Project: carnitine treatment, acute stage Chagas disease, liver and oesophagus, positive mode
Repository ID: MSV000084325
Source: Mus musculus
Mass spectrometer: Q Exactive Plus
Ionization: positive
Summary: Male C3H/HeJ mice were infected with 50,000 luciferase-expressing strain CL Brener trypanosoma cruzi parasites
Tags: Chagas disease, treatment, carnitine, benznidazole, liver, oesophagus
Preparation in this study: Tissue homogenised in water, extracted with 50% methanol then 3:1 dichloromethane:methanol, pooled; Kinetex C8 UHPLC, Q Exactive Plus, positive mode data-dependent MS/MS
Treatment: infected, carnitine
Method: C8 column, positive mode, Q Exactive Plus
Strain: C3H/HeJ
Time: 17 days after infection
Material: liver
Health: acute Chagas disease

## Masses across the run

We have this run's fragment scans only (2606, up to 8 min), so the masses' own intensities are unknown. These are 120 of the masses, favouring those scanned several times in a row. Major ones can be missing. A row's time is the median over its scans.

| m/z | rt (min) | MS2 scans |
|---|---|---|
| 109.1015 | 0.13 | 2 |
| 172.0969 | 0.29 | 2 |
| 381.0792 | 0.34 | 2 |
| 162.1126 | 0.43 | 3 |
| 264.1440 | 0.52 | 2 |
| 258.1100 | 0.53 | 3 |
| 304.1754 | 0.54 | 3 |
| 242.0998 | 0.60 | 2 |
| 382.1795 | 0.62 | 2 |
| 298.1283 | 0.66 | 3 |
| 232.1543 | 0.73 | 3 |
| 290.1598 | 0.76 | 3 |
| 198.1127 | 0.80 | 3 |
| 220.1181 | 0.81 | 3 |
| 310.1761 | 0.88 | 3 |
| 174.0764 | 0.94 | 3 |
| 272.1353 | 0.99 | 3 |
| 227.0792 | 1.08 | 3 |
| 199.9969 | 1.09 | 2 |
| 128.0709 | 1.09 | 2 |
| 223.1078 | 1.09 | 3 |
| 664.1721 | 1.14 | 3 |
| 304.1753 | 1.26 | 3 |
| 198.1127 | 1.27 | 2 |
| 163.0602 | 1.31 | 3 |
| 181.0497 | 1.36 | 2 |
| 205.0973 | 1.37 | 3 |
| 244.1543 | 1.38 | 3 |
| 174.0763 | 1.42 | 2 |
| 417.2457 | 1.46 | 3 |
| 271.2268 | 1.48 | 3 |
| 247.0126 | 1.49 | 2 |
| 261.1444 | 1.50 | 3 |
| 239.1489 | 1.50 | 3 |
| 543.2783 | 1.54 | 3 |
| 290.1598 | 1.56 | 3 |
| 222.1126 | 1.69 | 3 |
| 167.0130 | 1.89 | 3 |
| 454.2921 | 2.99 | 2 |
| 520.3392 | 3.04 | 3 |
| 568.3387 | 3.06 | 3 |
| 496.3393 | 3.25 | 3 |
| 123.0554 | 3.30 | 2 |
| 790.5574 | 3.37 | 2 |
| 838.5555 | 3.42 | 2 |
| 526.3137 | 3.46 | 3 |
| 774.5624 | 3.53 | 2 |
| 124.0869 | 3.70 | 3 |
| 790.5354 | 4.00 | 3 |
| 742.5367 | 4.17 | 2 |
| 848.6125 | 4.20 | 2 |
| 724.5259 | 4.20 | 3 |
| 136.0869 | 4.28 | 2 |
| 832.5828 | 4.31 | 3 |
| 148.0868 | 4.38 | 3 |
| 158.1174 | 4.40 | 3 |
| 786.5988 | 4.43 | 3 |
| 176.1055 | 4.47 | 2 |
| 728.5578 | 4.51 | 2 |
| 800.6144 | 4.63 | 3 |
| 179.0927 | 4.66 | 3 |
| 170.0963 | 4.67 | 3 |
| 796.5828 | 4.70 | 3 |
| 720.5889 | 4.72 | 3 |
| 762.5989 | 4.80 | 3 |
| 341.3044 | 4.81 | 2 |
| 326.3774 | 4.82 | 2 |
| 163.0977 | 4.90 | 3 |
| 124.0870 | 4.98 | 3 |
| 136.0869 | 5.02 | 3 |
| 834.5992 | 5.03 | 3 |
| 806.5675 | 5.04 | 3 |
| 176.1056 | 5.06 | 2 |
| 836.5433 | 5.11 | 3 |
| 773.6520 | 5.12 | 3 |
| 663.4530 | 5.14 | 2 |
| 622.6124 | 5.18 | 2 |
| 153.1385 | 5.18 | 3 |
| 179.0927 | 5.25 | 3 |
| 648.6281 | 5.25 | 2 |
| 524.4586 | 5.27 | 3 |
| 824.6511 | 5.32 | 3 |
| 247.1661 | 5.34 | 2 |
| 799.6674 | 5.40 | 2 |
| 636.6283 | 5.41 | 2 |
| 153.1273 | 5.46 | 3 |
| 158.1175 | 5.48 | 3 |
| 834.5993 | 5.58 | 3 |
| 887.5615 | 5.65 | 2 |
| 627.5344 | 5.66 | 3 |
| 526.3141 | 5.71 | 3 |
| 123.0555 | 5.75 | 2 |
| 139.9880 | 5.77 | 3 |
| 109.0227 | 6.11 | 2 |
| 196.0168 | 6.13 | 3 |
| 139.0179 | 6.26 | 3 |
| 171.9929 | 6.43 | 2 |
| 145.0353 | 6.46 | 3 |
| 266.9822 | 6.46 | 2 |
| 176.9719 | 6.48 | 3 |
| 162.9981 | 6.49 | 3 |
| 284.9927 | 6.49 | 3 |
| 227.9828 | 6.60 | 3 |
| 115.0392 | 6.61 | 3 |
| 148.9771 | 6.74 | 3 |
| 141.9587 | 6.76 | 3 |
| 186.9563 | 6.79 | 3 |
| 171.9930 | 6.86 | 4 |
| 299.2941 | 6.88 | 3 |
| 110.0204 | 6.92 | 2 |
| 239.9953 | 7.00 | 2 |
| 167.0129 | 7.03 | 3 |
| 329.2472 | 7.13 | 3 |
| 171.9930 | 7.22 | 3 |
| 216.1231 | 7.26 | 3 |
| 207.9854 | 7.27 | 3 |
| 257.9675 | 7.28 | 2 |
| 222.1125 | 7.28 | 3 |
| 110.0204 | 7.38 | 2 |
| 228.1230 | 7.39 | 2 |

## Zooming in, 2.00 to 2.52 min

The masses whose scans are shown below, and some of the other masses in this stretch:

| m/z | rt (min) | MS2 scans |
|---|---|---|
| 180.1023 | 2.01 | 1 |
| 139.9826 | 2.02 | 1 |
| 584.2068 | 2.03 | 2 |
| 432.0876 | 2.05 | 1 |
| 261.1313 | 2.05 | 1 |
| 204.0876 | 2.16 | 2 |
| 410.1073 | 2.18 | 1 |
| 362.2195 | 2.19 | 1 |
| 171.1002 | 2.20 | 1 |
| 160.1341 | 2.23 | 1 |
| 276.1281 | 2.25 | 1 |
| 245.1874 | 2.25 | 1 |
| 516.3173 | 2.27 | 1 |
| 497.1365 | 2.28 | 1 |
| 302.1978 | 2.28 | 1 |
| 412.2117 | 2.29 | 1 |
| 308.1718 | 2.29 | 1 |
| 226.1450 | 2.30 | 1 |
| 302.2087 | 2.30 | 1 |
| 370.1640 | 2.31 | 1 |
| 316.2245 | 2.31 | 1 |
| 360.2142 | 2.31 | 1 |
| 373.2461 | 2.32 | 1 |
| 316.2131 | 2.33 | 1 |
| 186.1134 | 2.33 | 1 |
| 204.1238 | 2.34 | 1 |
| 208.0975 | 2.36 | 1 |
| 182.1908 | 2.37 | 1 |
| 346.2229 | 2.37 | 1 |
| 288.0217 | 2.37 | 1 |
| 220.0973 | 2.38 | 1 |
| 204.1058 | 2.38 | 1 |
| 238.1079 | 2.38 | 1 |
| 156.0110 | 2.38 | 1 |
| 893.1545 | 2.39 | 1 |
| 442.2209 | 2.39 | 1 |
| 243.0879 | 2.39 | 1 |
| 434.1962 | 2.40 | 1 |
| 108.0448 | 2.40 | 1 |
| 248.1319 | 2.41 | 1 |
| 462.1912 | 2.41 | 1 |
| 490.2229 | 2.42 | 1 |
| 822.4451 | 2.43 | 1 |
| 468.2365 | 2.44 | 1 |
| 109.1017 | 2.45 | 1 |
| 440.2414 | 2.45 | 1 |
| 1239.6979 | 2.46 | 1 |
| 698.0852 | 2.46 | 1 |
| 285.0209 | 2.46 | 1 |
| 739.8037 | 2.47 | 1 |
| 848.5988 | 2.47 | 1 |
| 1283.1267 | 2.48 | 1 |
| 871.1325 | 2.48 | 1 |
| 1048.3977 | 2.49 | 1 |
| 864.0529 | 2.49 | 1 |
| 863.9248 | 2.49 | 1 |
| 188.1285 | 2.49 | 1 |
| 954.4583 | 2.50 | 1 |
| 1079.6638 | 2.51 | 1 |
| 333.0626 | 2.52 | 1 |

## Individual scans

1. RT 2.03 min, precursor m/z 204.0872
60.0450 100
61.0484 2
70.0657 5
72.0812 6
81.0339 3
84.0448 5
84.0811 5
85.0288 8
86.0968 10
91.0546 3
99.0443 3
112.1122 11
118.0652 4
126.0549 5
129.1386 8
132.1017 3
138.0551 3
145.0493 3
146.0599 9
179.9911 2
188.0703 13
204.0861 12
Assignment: Ion formula probably C8H14NO5+. A better scan would help confirm this.
Peak assignments: 204.0861 = C8H14NO5+ precursor | 126.0549 = C6H8NO2+ (C2H6O3 lost) | 86.0968 = C5H12N+ (C3H2O5 lost) | 85.0288 = C4H5O2+ (C4H9NO3 lost) | 84.0811 = C5H10N+ (C3H4O5 lost) | 84.0448 = C4H6NO+ (C4H8O4 lost) | 72.0812 = C4H10N+ (C4H4O5 lost) | 70.0657 = C4H8N+ (C4H6O5 lost) | 60.0450 = C2H6NO+ (C6H8O4 lost)

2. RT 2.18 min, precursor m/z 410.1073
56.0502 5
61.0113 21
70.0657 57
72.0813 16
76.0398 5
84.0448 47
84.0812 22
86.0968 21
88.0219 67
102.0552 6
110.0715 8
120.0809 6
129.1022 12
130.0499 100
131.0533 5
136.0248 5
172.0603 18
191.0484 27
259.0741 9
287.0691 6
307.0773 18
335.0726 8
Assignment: C14H24N3O7S2+; most likely C14H23N3O7S2 as [M+H]+. No structure assigned.
Peak assignments: 335.0726 = C12H19N2O5S2+ (C2H5NO2 lost) | 307.0773 = C11H19N2O4S2+ (C3H5NO3 lost) | 287.0691 = C11H15N2O5S+ (C3H9NO2S lost) | 259.0741 = C10H15N2O4S+ (C4H9NO3S lost) | 191.0484 = C6H11N2O3S+ | 172.0603 = C7H10NO4+ | 130.0499 = C5H8NO3+ | 129.1022 = C6H13N2O+ | 120.0809 = C8H10N+ | 110.0715 = C5H8N3+ | 102.0552 = C4H8NO2+ | 88.0219 = C3H6NS+ | 86.0968 = C5H12N+ | 84.0812 = C5H10N+ | 84.0448 = C4H6NO+ | 76.0398 = C2H6NO2+ | 72.0813 = C4H10N+ | 70.0657 = C4H8N+ | 61.0113 = C2H5S+ | 56.0502 = C3H6N+
Possible structures for C14H23N3O7S2 [M+H]+ (probability): CSCSCC(NC(=O)CCC(NC(C)=O)C(=O)O)C(=O)NCC(=O)O (in silico) (0.13) | CSCSCC(NC(=O)C(CCC(=O)O)NC(C)=O)C(=O)NCC(=O)O (0.08) | CSSCCC(NC(=O)CCC(NC(C)=O)C(=O)O)C(=O)NCC(=O)O (in silico) (0.03) | none of these (0.76)

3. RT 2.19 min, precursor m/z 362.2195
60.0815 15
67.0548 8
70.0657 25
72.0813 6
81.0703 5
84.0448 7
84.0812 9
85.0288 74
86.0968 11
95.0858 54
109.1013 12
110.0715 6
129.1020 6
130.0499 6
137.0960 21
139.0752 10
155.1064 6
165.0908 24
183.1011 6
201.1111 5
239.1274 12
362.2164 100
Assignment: Likely the lipid CAR 10:1;O3 (C17H31NO7, [M+H]+).
Peak assignments: 362.2164 = C17H32NO7+ precursor | 183.1011 = C10H15O3+ (C7H17NO4 lost) | 165.0908 = C10H13O2+ | 155.1064 = C9H15O2+ | 139.0752 = C8H11O2+ | 137.0960 = C9H13O+ | 130.0499 = C5H8NO3+ | 109.1013 = C8H13+ | 95.0858 = C7H11+ | 86.0968 = C5H12N+ | 85.0288 = C4H5O2+ | 84.0812 = C5H10N+ | 84.0448 = C4H6NO+ | 81.0703 = C6H9+ | 72.0813 = C4H10N+ | 70.0657 = C4H8N+ | 67.0548 = C5H7+ | 60.0815 = C3H10N+

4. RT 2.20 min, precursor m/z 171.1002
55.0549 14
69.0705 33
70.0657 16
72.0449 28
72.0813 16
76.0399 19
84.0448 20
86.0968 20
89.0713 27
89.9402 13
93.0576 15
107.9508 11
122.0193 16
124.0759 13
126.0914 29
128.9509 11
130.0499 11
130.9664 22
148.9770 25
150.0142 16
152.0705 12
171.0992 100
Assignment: Fragments with one fitting formula: 124.0759 C7H10NO+, 69.0705 C5H9+.

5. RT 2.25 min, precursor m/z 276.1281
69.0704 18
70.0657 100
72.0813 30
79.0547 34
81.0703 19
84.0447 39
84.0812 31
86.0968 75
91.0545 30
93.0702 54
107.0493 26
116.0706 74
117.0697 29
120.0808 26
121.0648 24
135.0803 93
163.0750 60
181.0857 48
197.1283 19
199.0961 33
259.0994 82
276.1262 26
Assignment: Ion formula probably C12H22NO4S+.
Peak assignments: 276.1262 = C12H22NO4S+ precursor | 259.0994 = C12H19O4S+ (NH3 lost) | 199.0961 = C10H15O4+ (C2H7NS lost) | 181.0857 = C10H13O3+ | 163.0750 = C10H11O2+ | 135.0803 = C9H11O+ | 121.0648 = C8H9O+ | 117.0697 = C9H9+ | 107.0493 = C7H7O+ | 93.0702 = C7H9+ (C5H13NO4S lost) | 91.0545 = C7H7+ | 81.0703 = C6H9+ (C6H13NO4S lost) | 79.0547 = C6H7+ (C6H15NO4S lost) | 69.0704 = C5H9+

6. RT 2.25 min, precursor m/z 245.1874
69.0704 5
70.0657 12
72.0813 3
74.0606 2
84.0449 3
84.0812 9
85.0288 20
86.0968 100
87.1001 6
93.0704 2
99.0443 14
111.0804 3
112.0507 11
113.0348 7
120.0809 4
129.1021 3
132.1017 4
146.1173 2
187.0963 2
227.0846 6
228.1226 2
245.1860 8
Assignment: Fragments with one fitting formula: 99.0443 C5H7O2+, 86.0968 C5H12N+, 85.0288 C4H5O2+, 84.0812 C5H10N+, 70.0657 C4H8N+, 69.0704 C5H9+. Commonly read as 86.0968 (leucine or isoleucine immonium), though other structures fit.

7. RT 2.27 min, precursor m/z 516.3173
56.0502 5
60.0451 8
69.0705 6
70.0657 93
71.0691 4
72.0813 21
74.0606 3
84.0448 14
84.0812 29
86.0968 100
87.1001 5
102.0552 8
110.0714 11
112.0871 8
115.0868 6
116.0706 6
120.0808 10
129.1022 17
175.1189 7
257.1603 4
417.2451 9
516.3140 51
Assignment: Fragments with one fitting formula: 120.0808 C8H10N+, 116.0706 C5H10NO2+, 115.0868 C5H11N2O+, 112.0871 C5H10N3+, 110.0714 C5H8N3+, 102.0552 C4H8NO2+, 86.0968 C5H12N+, 84.0812 C5H10N+, 84.0448 C4H6NO+, 72.0813 C4H10N+, 70.0657 C4H8N+, 69.0705 C5H9+, 60.0451 C2H6NO+, 56.0502 C3H6N+. Commonly read as 86.0968 (leucine or isoleucine immonium), 84.0812 (lysine or pipecolate immonium), 70.0657 (proline immonium), though other structures fit. Ranked ion formulas (unconfirmed): C27H42N5O5+ 0.11.

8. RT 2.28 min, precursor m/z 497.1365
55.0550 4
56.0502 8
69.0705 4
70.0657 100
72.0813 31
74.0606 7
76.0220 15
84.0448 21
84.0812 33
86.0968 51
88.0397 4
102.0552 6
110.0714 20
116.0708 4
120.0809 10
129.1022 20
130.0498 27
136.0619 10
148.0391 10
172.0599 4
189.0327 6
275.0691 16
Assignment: Fragments with one fitting formula: 130.0498 C5H8NO3+, 120.0809 C8H10N+, 110.0714 C5H8N3+, 102.0552 C4H8NO2+, 86.0968 C5H12N+, 84.0812 C5H10N+, 84.0448 C4H6NO+, 74.0606 C3H8NO+, 72.0813 C4H10N+, 70.0657 C4H8N+, 56.0502 C3H6N+. Commonly read as 110.0714 (histidine immonium), 86.0968 (leucine or isoleucine immonium), 84.0812 (lysine or pipecolate immonium), though other structures fit.

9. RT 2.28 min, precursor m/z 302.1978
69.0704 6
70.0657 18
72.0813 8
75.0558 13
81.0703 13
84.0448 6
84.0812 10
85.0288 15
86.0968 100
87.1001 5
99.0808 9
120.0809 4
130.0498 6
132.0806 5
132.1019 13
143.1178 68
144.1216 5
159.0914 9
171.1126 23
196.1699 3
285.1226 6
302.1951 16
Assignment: Ion formula probably C15H28NO5+. A better scan would help confirm this.
Peak assignments: 302.1951 = C15H28NO5+ precursor | 132.1019 = C6H14NO2+ (C9H14O3 lost) | 132.0806 = C9H10N+ | 130.0498 = C5H8NO3+ (C10H20O2 lost) | 120.0809 = C8H10N+ | 99.0808 = C6H11O+ | 86.0968 = C5H12N+ | 85.0288 = C4H5O2+ | 84.0812 = C5H10N+ | 84.0448 = C4H6NO+ | 81.0703 = C6H9+ | 72.0813 = C4H10N+ | 70.0657 = C4H8N+ | 69.0704 = C5H9+
Possible structures for C15H27NO5 [M+H]+ (probability): CC1CCCC(CC(=O)OC(CC(=O)[O-])C[N+](C)(C)C)O1 (in silico) (0.09) | none of these (0.91)

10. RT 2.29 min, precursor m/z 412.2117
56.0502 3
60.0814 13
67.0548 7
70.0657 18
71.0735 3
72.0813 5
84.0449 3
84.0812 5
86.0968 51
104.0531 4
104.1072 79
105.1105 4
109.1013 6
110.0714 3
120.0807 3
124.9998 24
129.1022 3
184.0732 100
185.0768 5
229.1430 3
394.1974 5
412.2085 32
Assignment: A weak lead: LPC 9:1;O, C17H34NO8P, [M+H]+.
Peak assignments: 412.2085 = C17H35NO8P+ precursor | 184.0732 = C5H15NO4P+ | 124.9998 = C2H6O4P+ | 109.1013 = C8H13+ | 104.1072 = C5H14NO+ | 86.0968 = C5H12N+ | 84.0812 = C5H10N+ | 72.0813 = C4H10N+ | 70.0657 = C4H8N+ | 67.0548 = C5H7+ | 60.0814 = C3H10N+

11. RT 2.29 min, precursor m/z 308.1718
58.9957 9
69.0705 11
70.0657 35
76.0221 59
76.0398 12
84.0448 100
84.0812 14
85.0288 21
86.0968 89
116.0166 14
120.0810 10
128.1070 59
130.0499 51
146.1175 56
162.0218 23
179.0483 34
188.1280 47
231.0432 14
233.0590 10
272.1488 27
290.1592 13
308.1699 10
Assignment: Ion formula probably C14H22N5O3+. The call may need more than this one scan.
Peak assignments: 308.1699 = C14H22N5O3+ precursor | 188.1280 = C9H18NO3+ (C5H4N4 lost) | 146.1175 = C7H16NO2+ (C7H6N4O lost) | 130.0499 = C5H8NO3+ (C9H14N4 lost) | 128.1070 = C7H14NO+ (C7H8N4O2 lost) | 120.0810 = C8H10N+ (C6H12N4O3 lost) | 86.0968 = C5H12N+ | 85.0288 = C4H5O2+ | 84.0812 = C5H10N+ | 84.0448 = C4H6NO+ | 76.0398 = C2H6NO2+ | 70.0657 = C4H8N+ | 69.0705 = C5H9+

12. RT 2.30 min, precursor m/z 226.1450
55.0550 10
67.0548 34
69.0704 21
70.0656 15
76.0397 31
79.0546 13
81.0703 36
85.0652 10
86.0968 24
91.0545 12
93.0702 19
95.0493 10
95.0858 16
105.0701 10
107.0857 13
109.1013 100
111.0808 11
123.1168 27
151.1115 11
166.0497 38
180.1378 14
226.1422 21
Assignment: Ion formula probably C12H20NO3+. Class: Carboxylic acids and derivatives. A better scan would help confirm this.
Peak assignments: 226.1422 = C12H20NO3+ precursor | 180.1378 = C11H18NO+ (CH2O2 lost) | 151.1115 = C10H15O+ (C2H5NO2 lost) | 123.1168 = C9H15+ (C3H5NO3 lost) | 111.0808 = C7H11O+ (C5H9NO2 lost) | 109.1013 = C8H13+ (C4H7NO3 lost) | 107.0857 = C8H11+ (C4H9NO3 lost) | 105.0701 = C8H9+ (C4H11NO3 lost) | 95.0858 = C7H11+ (C5H9NO3 lost) | 95.0493 = C6H7O+ (C6H13NO2 lost) | 93.0702 = C7H9+ (C5H11NO3 lost) | 91.0545 = C7H7+ (C5H13NO3 lost) | 86.0968 = C5H12N+ (C7H8O3 lost) | 85.0652 = C5H9O+ (C7H11NO2 lost) | 81.0703 = C6H9+ (C6H11NO3 lost) | 79.0546 = C6H7+ (C6H13NO3 lost) | 76.0397 = C2H6NO2+ (C10H14O lost) | 70.0656 = C4H8N+ (C8H12O3 lost) | 69.0704 = C5H9+ (C7H11NO3 lost) | 67.0548 = C5H7+ (C7H13NO3 lost) | 55.0550 = C4H7+ (C8H13NO3 lost)

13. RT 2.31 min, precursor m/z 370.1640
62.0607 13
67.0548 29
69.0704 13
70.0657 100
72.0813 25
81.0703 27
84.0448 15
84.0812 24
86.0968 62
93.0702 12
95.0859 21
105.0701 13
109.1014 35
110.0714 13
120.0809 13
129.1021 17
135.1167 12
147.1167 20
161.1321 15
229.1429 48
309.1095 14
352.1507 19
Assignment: A weak lead: LPE 9:1;O, C14H28NO8P, [M+H]+. A better scan would help confirm this.
Peak assignments: 309.1095 = C12H22O7P+ (C2H7NO lost) | 229.1429 = C12H21O4+ (C2H8NO4P lost) | 161.1321 = C12H17+ | 147.1167 = C11H15+ | 135.1167 = C10H15+ | 120.0809 = C8H10N+ | 109.1014 = C8H13+ | 105.0701 = C8H9+ | 95.0859 = C7H11+ | 93.0702 = C7H9+ | 86.0968 = C5H12N+ | 84.0812 = C5H10N+ | 84.0448 = C4H6NO+ | 81.0703 = C6H9+ | 72.0813 = C4H10N+ | 70.0657 = C4H8N+ | 69.0704 = C5H9+ | 67.0548 = C5H7+ | 62.0607 = C2H8NO+

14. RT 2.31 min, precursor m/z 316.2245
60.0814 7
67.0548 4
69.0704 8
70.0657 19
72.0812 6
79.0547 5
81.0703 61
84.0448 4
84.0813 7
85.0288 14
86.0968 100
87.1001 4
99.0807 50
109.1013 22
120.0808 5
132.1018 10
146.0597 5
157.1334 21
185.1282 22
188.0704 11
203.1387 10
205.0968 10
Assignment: C15H30N3O4+; most likely C15H29N3O4 as [M+H]+. No structure assigned. A better scan would help confirm this.
Peak assignments: 203.1387 = C9H19N2O3+ (C6H11NO lost) | 185.1282 = C9H17N2O2+ (C6H13NO2 lost) | 157.1334 = C8H17N2O+ (C7H13NO3 lost) | 146.0597 = C9H8NO+ | 132.1018 = C6H14NO2+ (C9H16N2O2 lost) | 120.0808 = C8H10N+ | 109.1013 = C8H13+ | 99.0807 = C6H11O+ | 86.0968 = C5H12N+ | 85.0288 = C4H5O2+ | 84.0813 = C5H10N+ | 81.0703 = C6H9+ | 79.0547 = C6H7+ | 72.0812 = C4H10N+ | 70.0657 = C4H8N+ | 69.0704 = C5H9+ | 60.0814 = C3H10N+

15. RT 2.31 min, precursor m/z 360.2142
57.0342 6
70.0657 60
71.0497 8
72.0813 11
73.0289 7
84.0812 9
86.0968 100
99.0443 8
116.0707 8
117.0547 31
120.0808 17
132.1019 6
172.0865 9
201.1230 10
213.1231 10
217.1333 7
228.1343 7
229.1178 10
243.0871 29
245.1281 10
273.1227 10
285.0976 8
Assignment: C16H30N3O6+; most likely C16H29N3O6 as [M+H]+. No structure assigned. A better scan would help confirm this.
Peak assignments: 245.1281 = C14H17N2O2+ | 243.0871 = C11H15O6+ (C5H15N3 lost) | 229.1178 = C10H17N2O4+ (C6H13NO2 lost) | 228.1343 = C10H18N3O3+ (C6H12O3 lost) | 217.1333 = C13H17N2O+ | 213.1231 = C10H17N2O3+ (C6H13NO3 lost) | 201.1230 = C9H17N2O3+ (C7H13NO3 lost) | 172.0865 = C10H10N3+ | 132.1019 = C6H14NO2+ | 120.0808 = C8H10N+ | 117.0547 = C5H9O3+ | 116.0707 = C5H10NO2+ | 99.0443 = C5H7O2+ | 86.0968 = C5H12N+ | 84.0812 = C5H10N+ | 73.0289 = C3H5O2+ | 72.0813 = C4H10N+ | 71.0497 = C4H7O+ | 70.0657 = C4H8N+ | 57.0342 = C3H5O+

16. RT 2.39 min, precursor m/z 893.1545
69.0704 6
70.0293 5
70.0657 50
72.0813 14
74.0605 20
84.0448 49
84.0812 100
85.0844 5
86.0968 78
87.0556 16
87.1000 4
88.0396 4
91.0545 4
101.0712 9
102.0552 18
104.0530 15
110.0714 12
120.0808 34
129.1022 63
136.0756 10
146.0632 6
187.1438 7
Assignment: Fragments with one fitting formula: 120.0808 C8H10N+, 110.0714 C5H8N3+, 102.0552 C4H8NO2+, 101.0712 C4H9N2O+, 87.0556 C3H7N2O+, 86.0968 C5H12N+, 84.0812 C5H10N+, 84.0448 C4H6NO+, 74.0605 C3H8NO+, 72.0813 C4H10N+, 70.0657 C4H8N+, 70.0293 C3H4NO+, 69.0704 C5H9+. Commonly read as 120.0808 (phenylalanine immonium), 86.0968 (leucine or isoleucine immonium), 84.0812 (lysine or pipecolate immonium), though other structures fit.

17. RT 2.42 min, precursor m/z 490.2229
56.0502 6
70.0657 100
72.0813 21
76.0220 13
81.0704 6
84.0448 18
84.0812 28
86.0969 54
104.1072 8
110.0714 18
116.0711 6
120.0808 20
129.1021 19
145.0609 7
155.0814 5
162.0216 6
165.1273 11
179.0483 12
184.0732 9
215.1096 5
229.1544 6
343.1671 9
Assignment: Fragments with one fitting formula: 145.0609 C5H9N2O3+, 120.0808 C8H10N+, 116.0711 C5H10NO2+, 110.0714 C5H8N3+, 104.1072 C5H14NO+, 86.0969 C5H12N+, 84.0812 C5H10N+, 84.0448 C4H6NO+, 81.0704 C6H9+, 72.0813 C4H10N+, 70.0657 C4H8N+, 56.0502 C3H6N+. Commonly read as 120.0808 (phenylalanine immonium), 110.0714 (histidine immonium), 84.0812 (lysine or pipecolate immonium), though other structures fit.

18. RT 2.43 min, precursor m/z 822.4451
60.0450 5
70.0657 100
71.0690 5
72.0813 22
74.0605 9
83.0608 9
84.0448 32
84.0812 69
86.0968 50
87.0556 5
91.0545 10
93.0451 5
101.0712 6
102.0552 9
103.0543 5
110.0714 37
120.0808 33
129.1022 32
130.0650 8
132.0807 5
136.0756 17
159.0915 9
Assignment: Fragments with one fitting formula: 159.0915 C10H11N2+, 130.0650 C9H8N+, 120.0808 C8H10N+, 110.0714 C5H8N3+, 103.0543 C8H7+, 102.0552 C4H8NO2+, 101.0712 C4H9N2O+, 91.0545 C7H7+, 86.0968 C5H12N+, 84.0812 C5H10N+, 84.0448 C4H6NO+, 83.0608 C4H7N2+, 74.0605 C3H8NO+, 72.0813 C4H10N+, 70.0657 C4H8N+, 60.0450 C2H6NO+. Commonly read as 120.0808 (phenylalanine immonium), 110.0714 (histidine immonium), 86.0968 (leucine or isoleucine immonium), though other structures fit.

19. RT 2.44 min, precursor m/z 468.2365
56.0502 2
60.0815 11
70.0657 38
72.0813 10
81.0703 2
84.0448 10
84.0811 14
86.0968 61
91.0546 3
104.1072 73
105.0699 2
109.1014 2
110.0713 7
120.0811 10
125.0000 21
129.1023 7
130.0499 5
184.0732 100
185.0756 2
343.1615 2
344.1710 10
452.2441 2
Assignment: A weak lead: LPC 12:2;O2, C20H38NO9P, [M+H]+. A better scan would help confirm this.
Peak assignments: 184.0732 = C5H15NO4P+ | 130.0499 = C5H8NO3+ | 125.0000 = C2H6O4P+ | 120.0811 = C8H10N+ | 104.1072 = C5H14NO+ | 86.0968 = C5H12N+ | 84.0811 = C5H10N+ | 84.0448 = C4H6NO+ | 72.0813 = C4H10N+ | 70.0657 = C4H8N+ | 60.0815 = C3H10N+

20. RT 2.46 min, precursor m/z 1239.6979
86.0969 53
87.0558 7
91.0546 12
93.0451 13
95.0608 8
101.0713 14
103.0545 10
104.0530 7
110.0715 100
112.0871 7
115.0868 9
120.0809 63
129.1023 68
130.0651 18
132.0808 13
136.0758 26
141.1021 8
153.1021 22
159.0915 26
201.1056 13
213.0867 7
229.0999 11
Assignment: Fragments with one fitting formula: 159.0915 C10H11N2+, 132.0808 C9H10N+, 130.0651 C9H8N+, 120.0809 C8H10N+, 115.0868 C5H11N2O+, 112.0871 C5H10N3+, 110.0715 C5H8N3+, 103.0545 C8H7+, 101.0713 C4H9N2O+, 95.0608 C5H7N2+, 93.0451 C5H5N2+, 91.0546 C7H7+, 87.0558 C3H7N2O+, 86.0969 C5H12N+. Commonly read as 159.0915 (tryptophan immonium), 130.0651 (indole methylene), 120.0809 (phenylalanine immonium), though other structures fit.

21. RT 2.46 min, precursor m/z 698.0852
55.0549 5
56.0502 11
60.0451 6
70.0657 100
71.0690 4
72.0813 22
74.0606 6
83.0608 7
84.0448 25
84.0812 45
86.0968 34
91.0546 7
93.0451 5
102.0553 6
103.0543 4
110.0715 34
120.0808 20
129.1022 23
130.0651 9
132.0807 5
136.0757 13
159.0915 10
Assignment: Fragments with one fitting formula: 159.0915 C10H11N2+, 130.0651 C9H8N+, 120.0808 C8H10N+, 110.0715 C5H8N3+, 102.0553 C4H8NO2+, 91.0546 C7H7+, 86.0968 C5H12N+, 84.0812 C5H10N+, 84.0448 C4H6NO+, 83.0608 C4H7N2+, 74.0606 C3H8NO+, 72.0813 C4H10N+, 70.0657 C4H8N+, 60.0451 C2H6NO+, 56.0502 C3H6N+, 55.0549 C4H7+. Commonly read as 120.0808 (phenylalanine immonium), 110.0715 (histidine immonium), 86.0968 (leucine or isoleucine immonium), though other structures fit.

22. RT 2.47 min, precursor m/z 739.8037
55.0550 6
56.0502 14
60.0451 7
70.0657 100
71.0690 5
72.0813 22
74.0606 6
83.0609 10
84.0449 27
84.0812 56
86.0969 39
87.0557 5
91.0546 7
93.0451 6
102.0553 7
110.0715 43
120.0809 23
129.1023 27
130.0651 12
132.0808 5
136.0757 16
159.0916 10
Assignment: Fragments with one fitting formula: 159.0916 C10H11N2+, 132.0808 C9H10N+, 130.0651 C9H8N+, 120.0809 C8H10N+, 110.0715 C5H8N3+, 102.0553 C4H8NO2+, 93.0451 C5H5N2+, 91.0546 C7H7+, 86.0969 C5H12N+, 84.0812 C5H10N+, 84.0449 C4H6NO+, 83.0609 C4H7N2+, 74.0606 C3H8NO+, 72.0813 C4H10N+, 70.0657 C4H8N+, 60.0451 C2H6NO+, 56.0502 C3H6N+, 55.0550 C4H7+. Commonly read as 120.0809 (phenylalanine immonium), 110.0715 (histidine immonium), 86.0969 (leucine or isoleucine immonium), though other structures fit.

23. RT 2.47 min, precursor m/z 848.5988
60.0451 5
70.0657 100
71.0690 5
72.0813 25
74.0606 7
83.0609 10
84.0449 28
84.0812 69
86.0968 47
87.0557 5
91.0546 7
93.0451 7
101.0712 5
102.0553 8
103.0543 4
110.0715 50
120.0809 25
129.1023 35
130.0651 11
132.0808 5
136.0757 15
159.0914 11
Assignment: Fragments with one fitting formula: 159.0914 C10H11N2+, 132.0808 C9H10N+, 130.0651 C9H8N+, 120.0809 C8H10N+, 110.0715 C5H8N3+, 102.0553 C4H8NO2+, 101.0712 C4H9N2O+, 93.0451 C5H5N2+, 91.0546 C7H7+, 87.0557 C3H7N2O+, 86.0968 C5H12N+, 84.0812 C5H10N+, 84.0449 C4H6NO+, 83.0609 C4H7N2+, 74.0606 C3H8NO+, 72.0813 C4H10N+, 70.0657 C4H8N+, 60.0451 C2H6NO+. Commonly read as 120.0809 (phenylalanine immonium), 110.0715 (histidine immonium), 86.0968 (leucine or isoleucine immonium), though other structures fit.

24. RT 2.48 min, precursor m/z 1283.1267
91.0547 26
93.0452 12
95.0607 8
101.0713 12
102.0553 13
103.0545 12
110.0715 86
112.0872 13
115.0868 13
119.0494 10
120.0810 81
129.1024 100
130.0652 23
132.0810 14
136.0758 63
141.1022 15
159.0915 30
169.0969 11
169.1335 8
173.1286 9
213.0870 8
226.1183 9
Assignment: Fragments with one fitting formula: 159.0915 C10H11N2+, 132.0810 C9H10N+, 130.0652 C9H8N+, 120.0810 C8H10N+, 115.0868 C5H11N2O+, 112.0872 C5H10N3+, 110.0715 C5H8N3+, 103.0545 C8H7+, 102.0553 C4H8NO2+, 101.0713 C4H9N2O+, 95.0607 C5H7N2+, 93.0452 C5H5N2+, 91.0547 C7H7+. Commonly read as 159.0915 (tryptophan immonium), 130.0652 (indole methylene), 120.0810 (phenylalanine immonium), though other structures fit.

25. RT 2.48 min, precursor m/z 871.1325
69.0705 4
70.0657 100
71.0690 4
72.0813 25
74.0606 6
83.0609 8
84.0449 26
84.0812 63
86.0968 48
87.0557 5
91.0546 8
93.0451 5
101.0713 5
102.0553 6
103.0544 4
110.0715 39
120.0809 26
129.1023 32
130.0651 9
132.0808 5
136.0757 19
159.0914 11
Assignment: Fragments with one fitting formula: 159.0914 C10H11N2+, 130.0651 C9H8N+, 120.0809 C8H10N+, 110.0715 C5H8N3+, 102.0553 C4H8NO2+, 101.0713 C4H9N2O+, 93.0451 C5H5N2+, 91.0546 C7H7+, 87.0557 C3H7N2O+, 86.0968 C5H12N+, 84.0812 C5H10N+, 84.0449 C4H6NO+, 83.0609 C4H7N2+, 74.0606 C3H8NO+, 72.0813 C4H10N+, 70.0657 C4H8N+. Commonly read as 120.0809 (phenylalanine immonium), 110.0715 (histidine immonium), 86.0968 (leucine or isoleucine immonium), though other structures fit.

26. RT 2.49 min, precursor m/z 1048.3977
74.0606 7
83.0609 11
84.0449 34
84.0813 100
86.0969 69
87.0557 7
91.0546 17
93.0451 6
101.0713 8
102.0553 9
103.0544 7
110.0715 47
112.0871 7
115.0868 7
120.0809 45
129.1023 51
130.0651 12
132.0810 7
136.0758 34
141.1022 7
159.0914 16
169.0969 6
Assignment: Fragments with one fitting formula: 159.0914 C10H11N2+, 132.0810 C9H10N+, 130.0651 C9H8N+, 120.0809 C8H10N+, 115.0868 C5H11N2O+, 112.0871 C5H10N3+, 110.0715 C5H8N3+, 103.0544 C8H7+, 102.0553 C4H8NO2+, 101.0713 C4H9N2O+, 93.0451 C5H5N2+, 91.0546 C7H7+, 87.0557 C3H7N2O+, 86.0969 C5H12N+, 84.0813 C5H10N+, 84.0449 C4H6NO+, 83.0609 C4H7N2+, 74.0606 C3H8NO+. Commonly read as 159.0914 (tryptophan immonium), 120.0809 (phenylalanine immonium), 110.0715 (histidine immonium), though other structures fit.

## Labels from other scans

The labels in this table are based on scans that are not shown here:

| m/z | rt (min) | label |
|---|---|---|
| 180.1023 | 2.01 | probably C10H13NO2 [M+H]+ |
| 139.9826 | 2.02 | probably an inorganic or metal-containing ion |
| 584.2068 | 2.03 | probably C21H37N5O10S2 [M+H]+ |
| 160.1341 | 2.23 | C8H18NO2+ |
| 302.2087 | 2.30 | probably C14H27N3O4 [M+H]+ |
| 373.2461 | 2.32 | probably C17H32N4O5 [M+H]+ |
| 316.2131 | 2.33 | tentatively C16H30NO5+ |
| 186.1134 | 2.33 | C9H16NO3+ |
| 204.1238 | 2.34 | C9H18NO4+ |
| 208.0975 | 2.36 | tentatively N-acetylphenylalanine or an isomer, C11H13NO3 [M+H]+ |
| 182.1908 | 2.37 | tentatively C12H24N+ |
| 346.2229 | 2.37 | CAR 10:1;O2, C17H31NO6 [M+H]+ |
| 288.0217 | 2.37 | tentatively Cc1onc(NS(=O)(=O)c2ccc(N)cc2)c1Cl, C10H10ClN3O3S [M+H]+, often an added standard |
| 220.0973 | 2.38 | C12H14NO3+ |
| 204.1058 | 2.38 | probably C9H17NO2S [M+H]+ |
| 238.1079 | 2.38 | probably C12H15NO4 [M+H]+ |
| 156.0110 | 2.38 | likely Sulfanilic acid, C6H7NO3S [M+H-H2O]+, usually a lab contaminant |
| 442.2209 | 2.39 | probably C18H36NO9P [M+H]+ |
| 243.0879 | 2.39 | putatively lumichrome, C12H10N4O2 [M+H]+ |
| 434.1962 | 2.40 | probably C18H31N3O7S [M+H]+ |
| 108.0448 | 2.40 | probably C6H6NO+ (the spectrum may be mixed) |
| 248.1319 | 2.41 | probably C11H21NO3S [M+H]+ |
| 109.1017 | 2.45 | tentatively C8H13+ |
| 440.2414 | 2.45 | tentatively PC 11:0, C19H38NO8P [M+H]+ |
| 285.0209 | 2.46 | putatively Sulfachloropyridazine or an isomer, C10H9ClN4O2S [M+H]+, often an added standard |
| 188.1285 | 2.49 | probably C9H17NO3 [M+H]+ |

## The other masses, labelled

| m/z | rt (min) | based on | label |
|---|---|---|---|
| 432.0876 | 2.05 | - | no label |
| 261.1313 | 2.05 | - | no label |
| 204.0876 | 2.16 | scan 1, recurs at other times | tentatively C8H14NO5+ (perhaps background, or a peak's tail) |
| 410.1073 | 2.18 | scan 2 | probably C14H23N3O7S2 [M+H]+ |
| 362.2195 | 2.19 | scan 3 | likely CAR 10:1;O3, C17H31NO7 [M+H]+ |
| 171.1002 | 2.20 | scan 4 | no label |
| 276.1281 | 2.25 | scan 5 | tentatively C12H22NO4S+ |
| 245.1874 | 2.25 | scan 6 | no label |
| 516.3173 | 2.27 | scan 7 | no label |
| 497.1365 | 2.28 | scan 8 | no label |
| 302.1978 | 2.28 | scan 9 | tentatively C15H28NO5+ |
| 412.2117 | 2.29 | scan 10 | tentatively LPC 9:1;O, C17H34NO8P [M+H]+ |
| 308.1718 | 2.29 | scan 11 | tentatively C14H22N5O3+ |
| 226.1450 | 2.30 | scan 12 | tentatively C12H20NO3+ |
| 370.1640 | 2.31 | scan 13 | tentatively LPE 9:1;O, C14H28NO8P [M+H]+ |
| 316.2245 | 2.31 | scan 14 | probably C15H29N3O4 [M+H]+ |
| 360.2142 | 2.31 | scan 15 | probably C16H29N3O6 [M+H]+ |
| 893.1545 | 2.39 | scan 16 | no label |
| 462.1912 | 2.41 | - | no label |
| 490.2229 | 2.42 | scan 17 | no label |
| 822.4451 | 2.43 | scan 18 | no label |
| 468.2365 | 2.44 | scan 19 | tentatively LPC 12:2;O2, C20H38NO9P [M+H]+ |
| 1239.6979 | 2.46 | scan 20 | no label |
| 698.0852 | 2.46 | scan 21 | no label |
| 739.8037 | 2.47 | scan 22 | no label |
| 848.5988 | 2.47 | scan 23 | no label |
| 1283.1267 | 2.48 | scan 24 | no label |
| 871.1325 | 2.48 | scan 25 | no label |
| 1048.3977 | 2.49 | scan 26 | no label |
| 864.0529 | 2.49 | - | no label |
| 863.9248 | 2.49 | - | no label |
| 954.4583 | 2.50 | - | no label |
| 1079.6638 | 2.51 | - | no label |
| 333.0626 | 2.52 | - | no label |